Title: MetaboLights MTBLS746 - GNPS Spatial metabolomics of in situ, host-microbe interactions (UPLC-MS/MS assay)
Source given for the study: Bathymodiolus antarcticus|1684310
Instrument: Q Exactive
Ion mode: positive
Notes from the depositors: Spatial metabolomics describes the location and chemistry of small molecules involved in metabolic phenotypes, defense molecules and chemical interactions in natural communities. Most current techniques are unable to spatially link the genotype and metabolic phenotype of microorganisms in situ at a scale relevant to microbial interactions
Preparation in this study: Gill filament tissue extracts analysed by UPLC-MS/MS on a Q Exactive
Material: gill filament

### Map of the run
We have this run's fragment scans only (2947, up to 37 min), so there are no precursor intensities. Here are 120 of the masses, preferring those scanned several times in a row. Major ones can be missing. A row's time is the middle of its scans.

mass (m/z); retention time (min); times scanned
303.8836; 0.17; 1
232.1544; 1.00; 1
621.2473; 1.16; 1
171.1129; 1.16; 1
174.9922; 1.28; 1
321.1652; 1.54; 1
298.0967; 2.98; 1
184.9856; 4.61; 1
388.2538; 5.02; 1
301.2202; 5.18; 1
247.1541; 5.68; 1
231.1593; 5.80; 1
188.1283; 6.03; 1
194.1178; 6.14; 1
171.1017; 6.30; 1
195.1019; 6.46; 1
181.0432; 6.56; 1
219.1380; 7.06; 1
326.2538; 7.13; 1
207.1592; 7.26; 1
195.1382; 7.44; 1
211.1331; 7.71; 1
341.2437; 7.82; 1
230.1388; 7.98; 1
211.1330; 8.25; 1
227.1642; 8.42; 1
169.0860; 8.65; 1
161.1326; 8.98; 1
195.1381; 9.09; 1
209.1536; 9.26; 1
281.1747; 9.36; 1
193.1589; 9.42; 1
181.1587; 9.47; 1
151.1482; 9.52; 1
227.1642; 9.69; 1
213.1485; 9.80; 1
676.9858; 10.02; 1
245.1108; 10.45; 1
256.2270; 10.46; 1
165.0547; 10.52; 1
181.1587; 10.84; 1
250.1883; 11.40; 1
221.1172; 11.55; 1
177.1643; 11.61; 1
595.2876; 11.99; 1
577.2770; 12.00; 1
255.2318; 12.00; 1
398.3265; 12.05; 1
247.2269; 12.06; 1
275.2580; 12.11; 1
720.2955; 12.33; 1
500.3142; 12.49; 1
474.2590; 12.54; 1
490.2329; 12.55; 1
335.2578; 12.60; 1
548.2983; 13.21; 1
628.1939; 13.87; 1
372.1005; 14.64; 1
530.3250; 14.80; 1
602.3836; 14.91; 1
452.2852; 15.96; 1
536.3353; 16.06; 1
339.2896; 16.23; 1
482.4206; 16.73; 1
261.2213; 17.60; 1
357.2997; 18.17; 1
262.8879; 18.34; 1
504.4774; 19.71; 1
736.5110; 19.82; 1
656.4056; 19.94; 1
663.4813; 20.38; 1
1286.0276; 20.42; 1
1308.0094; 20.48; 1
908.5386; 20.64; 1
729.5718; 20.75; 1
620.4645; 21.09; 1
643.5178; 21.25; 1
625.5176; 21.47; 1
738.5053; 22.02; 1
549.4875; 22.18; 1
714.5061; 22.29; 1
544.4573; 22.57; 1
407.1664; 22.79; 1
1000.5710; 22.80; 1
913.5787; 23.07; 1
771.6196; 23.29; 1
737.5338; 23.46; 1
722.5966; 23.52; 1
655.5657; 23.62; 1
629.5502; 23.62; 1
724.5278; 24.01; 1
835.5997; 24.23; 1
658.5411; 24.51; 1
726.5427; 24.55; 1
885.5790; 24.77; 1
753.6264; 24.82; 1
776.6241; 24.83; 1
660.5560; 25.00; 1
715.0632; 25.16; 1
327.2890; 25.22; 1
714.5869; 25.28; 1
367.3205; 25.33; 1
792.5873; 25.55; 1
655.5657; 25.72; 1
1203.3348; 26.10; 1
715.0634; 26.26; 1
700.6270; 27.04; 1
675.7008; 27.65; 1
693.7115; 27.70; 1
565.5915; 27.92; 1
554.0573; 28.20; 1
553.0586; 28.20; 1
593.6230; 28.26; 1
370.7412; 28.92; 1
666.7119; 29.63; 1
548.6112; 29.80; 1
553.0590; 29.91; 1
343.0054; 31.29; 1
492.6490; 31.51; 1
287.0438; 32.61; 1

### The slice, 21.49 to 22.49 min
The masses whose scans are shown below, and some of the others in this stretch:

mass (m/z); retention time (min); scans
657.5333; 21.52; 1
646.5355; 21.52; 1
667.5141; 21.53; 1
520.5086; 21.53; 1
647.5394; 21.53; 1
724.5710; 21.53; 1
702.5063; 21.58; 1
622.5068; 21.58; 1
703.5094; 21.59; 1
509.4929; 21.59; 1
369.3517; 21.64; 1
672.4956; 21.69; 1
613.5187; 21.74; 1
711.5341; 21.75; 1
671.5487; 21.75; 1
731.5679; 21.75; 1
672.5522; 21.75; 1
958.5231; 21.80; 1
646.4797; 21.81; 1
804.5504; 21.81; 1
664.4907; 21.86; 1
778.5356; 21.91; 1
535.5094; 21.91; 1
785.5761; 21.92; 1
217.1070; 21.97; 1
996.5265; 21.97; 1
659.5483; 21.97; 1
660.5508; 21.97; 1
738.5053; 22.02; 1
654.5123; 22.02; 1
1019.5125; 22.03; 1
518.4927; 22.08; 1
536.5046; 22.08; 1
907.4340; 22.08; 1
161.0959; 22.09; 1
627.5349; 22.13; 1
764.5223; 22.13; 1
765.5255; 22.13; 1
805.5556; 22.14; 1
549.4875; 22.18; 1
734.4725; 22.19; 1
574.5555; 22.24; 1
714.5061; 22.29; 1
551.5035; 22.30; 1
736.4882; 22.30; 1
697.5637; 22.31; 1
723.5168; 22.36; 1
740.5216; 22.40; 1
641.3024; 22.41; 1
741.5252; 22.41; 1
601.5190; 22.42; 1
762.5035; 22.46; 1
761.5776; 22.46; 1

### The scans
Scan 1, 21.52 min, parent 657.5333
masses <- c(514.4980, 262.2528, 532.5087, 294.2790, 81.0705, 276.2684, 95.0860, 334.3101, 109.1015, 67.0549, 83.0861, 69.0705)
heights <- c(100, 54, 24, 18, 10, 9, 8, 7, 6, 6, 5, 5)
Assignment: Tentative composition C37H74N2O5P+.

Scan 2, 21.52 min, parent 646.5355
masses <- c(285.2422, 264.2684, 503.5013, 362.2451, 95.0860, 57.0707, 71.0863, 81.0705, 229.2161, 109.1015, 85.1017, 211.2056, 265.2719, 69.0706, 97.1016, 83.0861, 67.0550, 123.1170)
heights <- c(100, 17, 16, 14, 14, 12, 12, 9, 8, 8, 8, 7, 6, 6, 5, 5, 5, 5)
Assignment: Small ions: 109.1015 C8H13+, 97.1016 C7H13+, 95.0860 C7H11+, 85.1017 C6H13+, 81.0705 C6H9+, 71.0863 C5H11+, 69.0706 C5H9+.

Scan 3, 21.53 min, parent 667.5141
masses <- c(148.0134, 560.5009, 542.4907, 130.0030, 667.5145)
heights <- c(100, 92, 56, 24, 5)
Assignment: Likely formula C36H73N2O5P ([M+Na]+, ion C36H73N2NaO5P+).
Peak assignments:
  148.0134 C2H8NNaO3P+
  542.4907 C34H65NNaO2+ (loss of C2H8NO3P)
  667.5145 precursor
Candidates for C36H73N2O5P [M+Na]+, with the chance of each:
  CCCCCCCCCCCCCC=CC(O)C(COP(=O)(O)CCN)NC(=O)CCCCCCCCCCCCCCC (0.13)
  something else (0.87)

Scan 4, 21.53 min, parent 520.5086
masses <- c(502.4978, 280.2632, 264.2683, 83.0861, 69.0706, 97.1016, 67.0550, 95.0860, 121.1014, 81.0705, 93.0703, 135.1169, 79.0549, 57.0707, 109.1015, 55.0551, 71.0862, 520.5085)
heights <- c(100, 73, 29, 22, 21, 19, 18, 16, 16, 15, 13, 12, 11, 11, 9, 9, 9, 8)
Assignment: Likely the lipid Cer 34:1;O2 (C34H67NO3, [M+H-H2O]+).
Peak assignments:
  55.0551 C4H7+
  57.0707 C4H9+
  67.0550 C5H7+
  69.0706 C5H9+
  71.0862 C5H11+
  79.0549 C6H7+
  81.0705 C6H9+
  83.0861 C6H11+
  93.0703 C7H9+
  95.0860 C7H11+
  97.1016 C7H13+
  109.1015 C8H13+
  121.1014 C9H13+
  135.1169 C10H15+
  264.2683 C18H34N+
  502.4978 C34H64NO+ (loss of H2O)
  520.5085 precursor

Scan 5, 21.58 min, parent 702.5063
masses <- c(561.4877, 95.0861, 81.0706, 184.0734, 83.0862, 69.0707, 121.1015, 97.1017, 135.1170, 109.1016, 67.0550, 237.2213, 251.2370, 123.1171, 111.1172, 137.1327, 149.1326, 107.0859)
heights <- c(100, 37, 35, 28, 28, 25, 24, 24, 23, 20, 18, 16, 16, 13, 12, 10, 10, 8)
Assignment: Ion formula C38H73NO8P+; adduct and structure open. Likely class: Glycerophospholipids.
Peak assignments:
  67.0550 C5H7+
  69.0707 C5H9+
  81.0706 C6H9+
  83.0862 C6H11+
  95.0861 C7H11+
  97.1017 C7H13+
  107.0859 C8H11+
  109.1016 C8H13+
  111.1172 C8H15+
  121.1015 C9H13+
  123.1171 C9H15+
  135.1170 C10H15+
  137.1327 C10H17+
  149.1326 C11H17+
  184.0734 C5H15NO4P+
  237.2213 C16H29O+
  251.2370 C17H31O+
  561.4877 C36H65O4+ (loss of C2H8NO4P)

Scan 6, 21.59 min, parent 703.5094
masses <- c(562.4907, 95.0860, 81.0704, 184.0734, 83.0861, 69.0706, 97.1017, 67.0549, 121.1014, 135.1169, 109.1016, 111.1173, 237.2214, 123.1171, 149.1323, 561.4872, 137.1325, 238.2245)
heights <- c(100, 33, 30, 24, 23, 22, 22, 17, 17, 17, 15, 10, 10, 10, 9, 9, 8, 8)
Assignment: Ion formula C38H73NO8P+; adduct and structure open. Likely class: Glycerophospholipids. The selected precursor is its M+1 isotope peak.

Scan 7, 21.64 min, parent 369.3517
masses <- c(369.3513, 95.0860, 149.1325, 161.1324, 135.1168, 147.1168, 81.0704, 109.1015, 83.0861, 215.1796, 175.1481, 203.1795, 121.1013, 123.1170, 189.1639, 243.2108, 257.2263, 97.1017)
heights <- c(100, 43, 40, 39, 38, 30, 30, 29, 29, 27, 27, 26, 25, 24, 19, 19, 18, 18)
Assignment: Ion formula C27H45+; adduct and structure open. Likely class: Steroids and steroid derivatives.
Peak assignments:
  81.0704 C6H9+
  83.0861 C6H11+
  95.0860 C7H11+
  97.1017 C7H13+
  109.1015 C8H13+
  121.1013 C9H13+
  123.1170 C9H15+
  135.1168 C10H15+
  147.1168 C11H15+
  149.1325 C11H17+
  161.1324 C12H17+
  175.1481 C13H19+ (loss of C14H26)
  189.1639 C14H21+ (loss of C13H24)
  203.1795 C15H23+ (loss of C12H22)
  215.1796 C16H23+ (loss of C11H22)
  243.2108 C18H27+ (loss of C9H18)
  257.2263 C19H29+ (loss of C8H16)
  369.3513 precursor

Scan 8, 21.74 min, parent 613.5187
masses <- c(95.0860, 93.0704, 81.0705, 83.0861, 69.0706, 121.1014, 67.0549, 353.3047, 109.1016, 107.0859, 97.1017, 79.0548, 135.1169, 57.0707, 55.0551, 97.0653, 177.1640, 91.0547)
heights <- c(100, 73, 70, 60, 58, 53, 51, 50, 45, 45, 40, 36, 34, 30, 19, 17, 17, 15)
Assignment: Tentative composition C40H69O4+.
Peak assignments:
  55.0551 C4H7+
  57.0707 C4H9+
  67.0549 C5H7+
  69.0706 C5H9+
  79.0548 C6H7+
  81.0705 C6H9+
  83.0861 C6H11+
  91.0547 C7H7+
  93.0704 C7H9+
  95.0860 C7H11+
  97.0653 C6H9O+
  97.1017 C7H13+
  107.0859 C8H11+
  109.1016 C8H13+
  121.1014 C9H13+
  135.1169 C10H15+
  177.1640 C13H21+
  353.3047 C22H41O3+

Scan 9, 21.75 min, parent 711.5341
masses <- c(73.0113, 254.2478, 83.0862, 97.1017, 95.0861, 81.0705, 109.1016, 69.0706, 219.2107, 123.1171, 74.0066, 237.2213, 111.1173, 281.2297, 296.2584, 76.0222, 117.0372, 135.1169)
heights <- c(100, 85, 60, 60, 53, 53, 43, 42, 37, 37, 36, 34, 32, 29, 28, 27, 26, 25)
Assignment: Small ions: 135.1169 C10H15+, 123.1171 C9H15+, 111.1173 C8H15+, 109.1016 C8H13+, 97.1017 C7H13+, 95.0861 C7H11+, 83.0862 C6H11+, 81.0705 C6H9+, 69.0706 C5H9+.

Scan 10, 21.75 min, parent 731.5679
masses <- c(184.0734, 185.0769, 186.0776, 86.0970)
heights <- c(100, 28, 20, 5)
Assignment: Small ions: 86.0970 C5H12N+. Tentative formulas, best first: C40H80N2O7P+ 0.23.

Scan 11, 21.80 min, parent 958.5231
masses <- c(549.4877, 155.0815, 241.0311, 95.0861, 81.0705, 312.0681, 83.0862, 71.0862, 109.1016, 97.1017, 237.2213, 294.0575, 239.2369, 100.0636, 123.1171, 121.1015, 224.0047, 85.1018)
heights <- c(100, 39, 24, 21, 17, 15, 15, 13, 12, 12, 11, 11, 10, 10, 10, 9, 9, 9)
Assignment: Small ions: 123.1171 C9H15+, 121.1015 C9H13+, 109.1016 C8H13+, 97.1017 C7H13+, 95.0861 C7H11+, 85.1018 C6H13+, 83.0862 C6H11+, 81.0705 C6H9+, 71.0862 C5H11+.

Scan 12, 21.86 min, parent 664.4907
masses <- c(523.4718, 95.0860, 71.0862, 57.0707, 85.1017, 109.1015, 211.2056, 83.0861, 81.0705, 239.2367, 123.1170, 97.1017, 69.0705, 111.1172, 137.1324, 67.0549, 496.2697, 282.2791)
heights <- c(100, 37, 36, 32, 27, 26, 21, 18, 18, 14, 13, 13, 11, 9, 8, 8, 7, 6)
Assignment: Level 3: PE 30:0 | C35H70NO8P | [M+H]+. Sum composition; the individual chains are not resolved.
Peak assignments:
  57.0707 C4H9+
  67.0549 C5H7+
  69.0705 C5H9+
  71.0862 C5H11+
  81.0705 C6H9+
  83.0861 C6H11+
  85.1017 C6H13+
  95.0860 C7H11+
  97.1017 C7H13+
  109.1015 C8H13+
  111.1172 C8H15+
  123.1170 C9H15+
  137.1324 C10H17+
  211.2056 C14H27O+
  282.2791 C18H36NO+
  523.4718 C33H63O4+ (loss of C2H8NO4P)

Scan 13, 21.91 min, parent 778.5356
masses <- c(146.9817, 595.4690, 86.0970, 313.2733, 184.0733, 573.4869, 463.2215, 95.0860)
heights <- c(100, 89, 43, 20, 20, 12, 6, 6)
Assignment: Tentative composition C42H78NNaO8P+.
Peak assignments:
  86.0970 C5H12N+
  95.0860 C7H11+
  146.9817 C2H5NaO4P+
  573.4869 C35H66NaO4+

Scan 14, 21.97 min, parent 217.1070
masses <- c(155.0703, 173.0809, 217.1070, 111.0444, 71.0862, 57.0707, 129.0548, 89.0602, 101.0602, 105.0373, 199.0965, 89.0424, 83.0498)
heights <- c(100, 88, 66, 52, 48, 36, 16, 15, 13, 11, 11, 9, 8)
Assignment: Ion formula C10H17O5+; adduct and structure open.
Peak assignments:
  57.0707 C4H9+ (loss of C6H8O5)
  71.0862 C5H11+ (loss of C5H6O5)
  83.0498 C5H7O+ (loss of C5H10O4)
  89.0602 C4H9O2+ (loss of C6H8O3)
  101.0602 C5H9O2+ (loss of C5H8O3)
  111.0444 C6H7O2+ (loss of C4H10O3)
  129.0548 C6H9O3+ (loss of C4H8O2)
  155.0703 C8H11O3+ (loss of C2H6O2)
  173.0809 C8H13O4+ (loss of C2H4O)
  199.0965 C10H15O4+ (loss of H2O)
  217.1070 precursor

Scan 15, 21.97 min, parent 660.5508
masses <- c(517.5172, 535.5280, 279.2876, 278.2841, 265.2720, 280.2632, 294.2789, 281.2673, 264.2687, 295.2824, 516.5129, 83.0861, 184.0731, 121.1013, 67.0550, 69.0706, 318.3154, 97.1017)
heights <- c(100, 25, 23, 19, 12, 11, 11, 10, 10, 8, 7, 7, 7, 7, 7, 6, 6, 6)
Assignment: Tentative composition C37H76N2O5P+. The selected precursor is its M+1 isotope peak.

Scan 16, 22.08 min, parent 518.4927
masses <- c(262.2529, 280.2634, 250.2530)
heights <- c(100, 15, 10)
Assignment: Likely formula C34H65NO3 ([M+H-H2O]+, ion C34H64NO2+).
Peak assignments:
  250.2530 C17H32N+
  262.2529 C18H32N+
  280.2634 C18H34NO+

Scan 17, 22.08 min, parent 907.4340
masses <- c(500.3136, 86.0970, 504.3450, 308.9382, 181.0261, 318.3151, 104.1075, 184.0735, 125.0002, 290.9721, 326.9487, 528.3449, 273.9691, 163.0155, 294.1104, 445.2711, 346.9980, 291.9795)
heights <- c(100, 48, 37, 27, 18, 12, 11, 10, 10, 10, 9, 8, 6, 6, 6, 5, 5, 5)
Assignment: Small ions: 104.1075 C5H14NO+, 86.0970 C5H12N+.

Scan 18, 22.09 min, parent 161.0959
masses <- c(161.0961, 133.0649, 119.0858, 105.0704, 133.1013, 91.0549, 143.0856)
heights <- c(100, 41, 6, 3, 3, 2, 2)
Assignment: Ion formula C11H13O+; adduct and structure open.
Peak assignments:
  91.0549 C7H7+ (loss of C4H6O)
  105.0704 C8H9+ (loss of C3H4O)
  119.0858 C9H11+ (loss of C2H2O)
  133.0649 C9H9O+ (loss of C2H4)
  133.1013 C10H13+ (loss of CO)
  143.0856 C11H11+ (loss of H2O)
  161.0961 precursor

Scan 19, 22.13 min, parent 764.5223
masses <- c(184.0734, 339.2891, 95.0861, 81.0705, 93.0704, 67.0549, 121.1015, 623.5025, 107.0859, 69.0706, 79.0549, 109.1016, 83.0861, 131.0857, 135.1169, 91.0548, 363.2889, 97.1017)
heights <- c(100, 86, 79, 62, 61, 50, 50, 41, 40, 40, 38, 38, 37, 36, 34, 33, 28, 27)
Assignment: Ion formula C43H75NO8P+; adduct and structure open. Likely class: Glycerophospholipids.
Peak assignments:
  67.0549 C5H7+
  69.0706 C5H9+
  79.0549 C6H7+
  81.0705 C6H9+
  83.0861 C6H11+
  91.0548 C7H7+
  93.0704 C7H9+
  95.0861 C7H11+
  97.1017 C7H13+
  107.0859 C8H11+
  109.1016 C8H13+
  121.1015 C9H13+
  131.0857 C10H11+
  135.1169 C10H15+
  184.0734 C5H15NO4P+

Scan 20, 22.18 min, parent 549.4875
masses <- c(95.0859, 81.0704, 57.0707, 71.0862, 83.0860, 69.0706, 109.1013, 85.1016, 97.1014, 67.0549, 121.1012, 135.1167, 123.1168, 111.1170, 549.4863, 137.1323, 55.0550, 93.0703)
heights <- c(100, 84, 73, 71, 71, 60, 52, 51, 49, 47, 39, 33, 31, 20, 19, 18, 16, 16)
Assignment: Ion formula C35H65O4+; adduct and structure open. Likely class: Glycerolipids.
Peak assignments:
  55.0550 C4H7+
  57.0707 C4H9+
  67.0549 C5H7+
  69.0706 C5H9+
  71.0862 C5H11+
  81.0704 C6H9+
  83.0860 C6H11+
  85.1016 C6H13+
  93.0703 C7H9+
  95.0859 C7H11+
  97.1014 C7H13+
  109.1013 C8H13+
  111.1170 C8H15+
  121.1012 C9H13+
  123.1168 C9H15+
  135.1167 C10H15+
  137.1323 C10H17+
  549.4863 precursor

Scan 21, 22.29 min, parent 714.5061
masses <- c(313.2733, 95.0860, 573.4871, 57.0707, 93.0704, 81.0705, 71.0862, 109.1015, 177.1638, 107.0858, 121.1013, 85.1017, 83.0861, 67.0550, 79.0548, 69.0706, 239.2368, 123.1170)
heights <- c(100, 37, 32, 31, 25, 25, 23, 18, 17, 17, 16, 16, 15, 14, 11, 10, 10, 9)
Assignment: phosphatidylethanolamine; PE 34:3; C39H72NO8P; [M+H]+. Sum composition; the individual chains are not resolved.
Peak assignments:
  57.0707 C4H9+
  67.0550 C5H7+
  69.0706 C5H9+
  71.0862 C5H11+
  79.0548 C6H7+
  81.0705 C6H9+
  83.0861 C6H11+
  85.1017 C6H13+
  93.0704 C7H9+
  95.0860 C7H11+
  107.0858 C8H11+
  109.1015 C8H13+
  121.1013 C9H13+
  123.1170 C9H15+
  177.1638 C13H21+
  239.2368 C16H31O+

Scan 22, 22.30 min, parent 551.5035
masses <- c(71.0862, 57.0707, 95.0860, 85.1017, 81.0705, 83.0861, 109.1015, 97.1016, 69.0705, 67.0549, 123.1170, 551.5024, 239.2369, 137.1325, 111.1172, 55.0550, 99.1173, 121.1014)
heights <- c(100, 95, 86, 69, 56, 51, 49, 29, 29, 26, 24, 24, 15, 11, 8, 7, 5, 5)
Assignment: Ion formula C35H67O4+; adduct and structure open. Likely class: Glycerolipids.
Peak assignments:
  55.0550 C4H7+
  57.0707 C4H9+
  67.0549 C5H7+
  69.0705 C5H9+
  71.0862 C5H11+
  81.0705 C6H9+
  83.0861 C6H11+
  85.1017 C6H13+
  95.0860 C7H11+
  97.1016 C7H13+
  99.1173 C7H15+
  109.1015 C8H13+
  111.1172 C8H15+
  121.1014 C9H13+
  123.1170 C9H15+
  137.1325 C10H17+
  239.2369 C16H31O+
  551.5024 precursor

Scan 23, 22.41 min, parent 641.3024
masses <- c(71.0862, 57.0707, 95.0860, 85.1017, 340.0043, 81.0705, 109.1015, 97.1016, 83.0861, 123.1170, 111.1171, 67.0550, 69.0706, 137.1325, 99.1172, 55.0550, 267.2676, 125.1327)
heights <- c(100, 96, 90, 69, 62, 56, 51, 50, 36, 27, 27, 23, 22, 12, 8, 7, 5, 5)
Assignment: Small ions: 137.1325 C10H17+, 125.1327 C9H17+, 123.1170 C9H15+, 111.1171 C8H15+, 109.1015 C8H13+, 99.1172 C7H15+, 97.1016 C7H13+, 95.0860 C7H11+, 85.1017 C6H13+, 83.0861 C6H11+, 81.0705 C6H9+, 71.0862 C5H11+, 69.0706 C5H9+, 67.0550 C5H7+, 57.0707 C4H9+, 55.0550 C4H7+.

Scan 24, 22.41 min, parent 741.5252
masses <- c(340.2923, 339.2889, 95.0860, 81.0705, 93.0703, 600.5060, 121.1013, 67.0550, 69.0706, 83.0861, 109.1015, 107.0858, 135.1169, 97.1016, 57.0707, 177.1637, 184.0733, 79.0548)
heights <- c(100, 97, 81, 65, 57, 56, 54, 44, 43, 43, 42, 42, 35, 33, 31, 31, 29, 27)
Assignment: Tentative composition C41H75NO8P+. The selected precursor is its M+1 isotope peak.

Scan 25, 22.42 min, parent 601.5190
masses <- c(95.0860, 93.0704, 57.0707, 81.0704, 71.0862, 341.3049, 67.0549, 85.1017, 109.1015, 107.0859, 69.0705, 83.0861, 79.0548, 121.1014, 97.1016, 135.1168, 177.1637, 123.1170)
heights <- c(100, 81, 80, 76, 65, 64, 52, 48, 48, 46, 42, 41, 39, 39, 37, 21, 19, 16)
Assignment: Likely formula C39H70O5 ([M+H-H2O]+, ion C39H69O4+). Likely class: Glycerolipids.
Peak assignments:
  57.0707 C4H9+
  67.0549 C5H7+
  69.0705 C5H9+
  71.0862 C5H11+
  79.0548 C6H7+
  81.0704 C6H9+
  83.0861 C6H11+
  85.1017 C6H13+
  93.0704 C7H9+
  95.0860 C7H11+
  97.1016 C7H13+
  107.0859 C8H11+
  109.1015 C8H13+
  121.1014 C9H13+
  123.1170 C9H15+
  135.1168 C10H15+
  177.1637 C13H21+
  341.3049 C21H41O3+

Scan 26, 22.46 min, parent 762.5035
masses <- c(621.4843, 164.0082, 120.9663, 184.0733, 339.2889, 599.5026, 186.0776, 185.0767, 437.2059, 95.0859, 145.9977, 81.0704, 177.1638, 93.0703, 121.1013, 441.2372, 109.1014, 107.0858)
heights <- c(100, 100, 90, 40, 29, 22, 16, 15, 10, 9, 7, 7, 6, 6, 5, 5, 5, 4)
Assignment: Ion formula C41H74NNaO8P+; adduct and structure open.
Peak assignments:
  81.0704 C6H9+
  93.0703 C7H9+
  95.0859 C7H11+
  107.0858 C8H11+
  109.1014 C8H13+
  121.1013 C9H13+
  145.9977 C2H6NNaO3P+
  164.0082 C2H8NNaO4P+
  177.1638 C13H21+
  186.0776 C8H12NO4+
  339.2889 C19H40NaO3+
  599.5026 C37H68NaO4+ (loss of C4H6NO4P)

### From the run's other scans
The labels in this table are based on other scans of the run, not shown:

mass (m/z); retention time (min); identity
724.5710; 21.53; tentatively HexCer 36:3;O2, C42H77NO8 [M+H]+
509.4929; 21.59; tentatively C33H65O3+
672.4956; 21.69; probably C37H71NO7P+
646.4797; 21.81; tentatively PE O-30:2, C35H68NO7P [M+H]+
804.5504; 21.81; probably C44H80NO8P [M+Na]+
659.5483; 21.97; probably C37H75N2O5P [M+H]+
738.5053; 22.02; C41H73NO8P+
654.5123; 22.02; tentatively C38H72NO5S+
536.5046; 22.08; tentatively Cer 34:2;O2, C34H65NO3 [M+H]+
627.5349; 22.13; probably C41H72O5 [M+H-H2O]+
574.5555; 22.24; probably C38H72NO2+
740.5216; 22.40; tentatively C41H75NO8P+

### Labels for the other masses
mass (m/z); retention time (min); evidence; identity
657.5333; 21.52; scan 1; tentatively C37H74N2O5P+
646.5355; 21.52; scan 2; unknown
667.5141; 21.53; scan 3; probably C36H73N2O5P [M+Na]+
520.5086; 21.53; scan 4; likely Cer 34:1;O2, C34H67NO3 [M+H-H2O]+
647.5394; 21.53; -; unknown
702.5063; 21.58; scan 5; C38H73NO8P+
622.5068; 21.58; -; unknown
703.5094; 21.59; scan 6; perhaps an isotope peak of C38H73NO8P+
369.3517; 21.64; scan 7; C27H45+
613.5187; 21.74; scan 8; tentatively C40H69O4+
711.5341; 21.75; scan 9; unknown
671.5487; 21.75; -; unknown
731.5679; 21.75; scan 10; unknown
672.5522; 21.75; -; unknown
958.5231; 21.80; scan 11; unknown
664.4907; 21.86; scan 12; PE 30:0, C35H70NO8P [M+H]+
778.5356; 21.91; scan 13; tentatively C42H78NNaO8P+
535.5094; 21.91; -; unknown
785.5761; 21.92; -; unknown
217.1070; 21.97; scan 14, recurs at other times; C10H17O5+ (perhaps background, or a peak's tail)
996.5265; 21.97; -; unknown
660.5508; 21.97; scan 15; perhaps an isotope peak of C37H76N2O5P+
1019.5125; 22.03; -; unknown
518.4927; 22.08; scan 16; probably C34H65NO3 [M+H-H2O]+
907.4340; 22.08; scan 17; unknown
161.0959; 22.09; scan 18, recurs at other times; C11H13O+ (perhaps background, or a peak's tail)
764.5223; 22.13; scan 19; C43H75NO8P+
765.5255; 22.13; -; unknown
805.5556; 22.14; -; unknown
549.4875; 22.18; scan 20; C35H65O4+
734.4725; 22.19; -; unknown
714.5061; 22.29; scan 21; PE 34:3, C39H72NO8P [M+H]+
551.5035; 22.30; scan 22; C35H67O4+
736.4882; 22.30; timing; probably [M+Na]+ of the molecule that gives 714.5061 (PE 34:3)
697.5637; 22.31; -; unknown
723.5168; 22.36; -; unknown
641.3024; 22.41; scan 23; unknown
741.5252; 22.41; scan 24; perhaps an isotope peak of C41H75NO8P+
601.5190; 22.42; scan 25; probably C39H70O5 [M+H-H2O]+
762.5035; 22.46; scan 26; C41H74NNaO8P+
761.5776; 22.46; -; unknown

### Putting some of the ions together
- At 22.29 min, 2 masses probably come from one molecule, PE 34:3 (C39H72NO8P): 714.5061 [M+H]+ and 736.4882 [M+Na]+.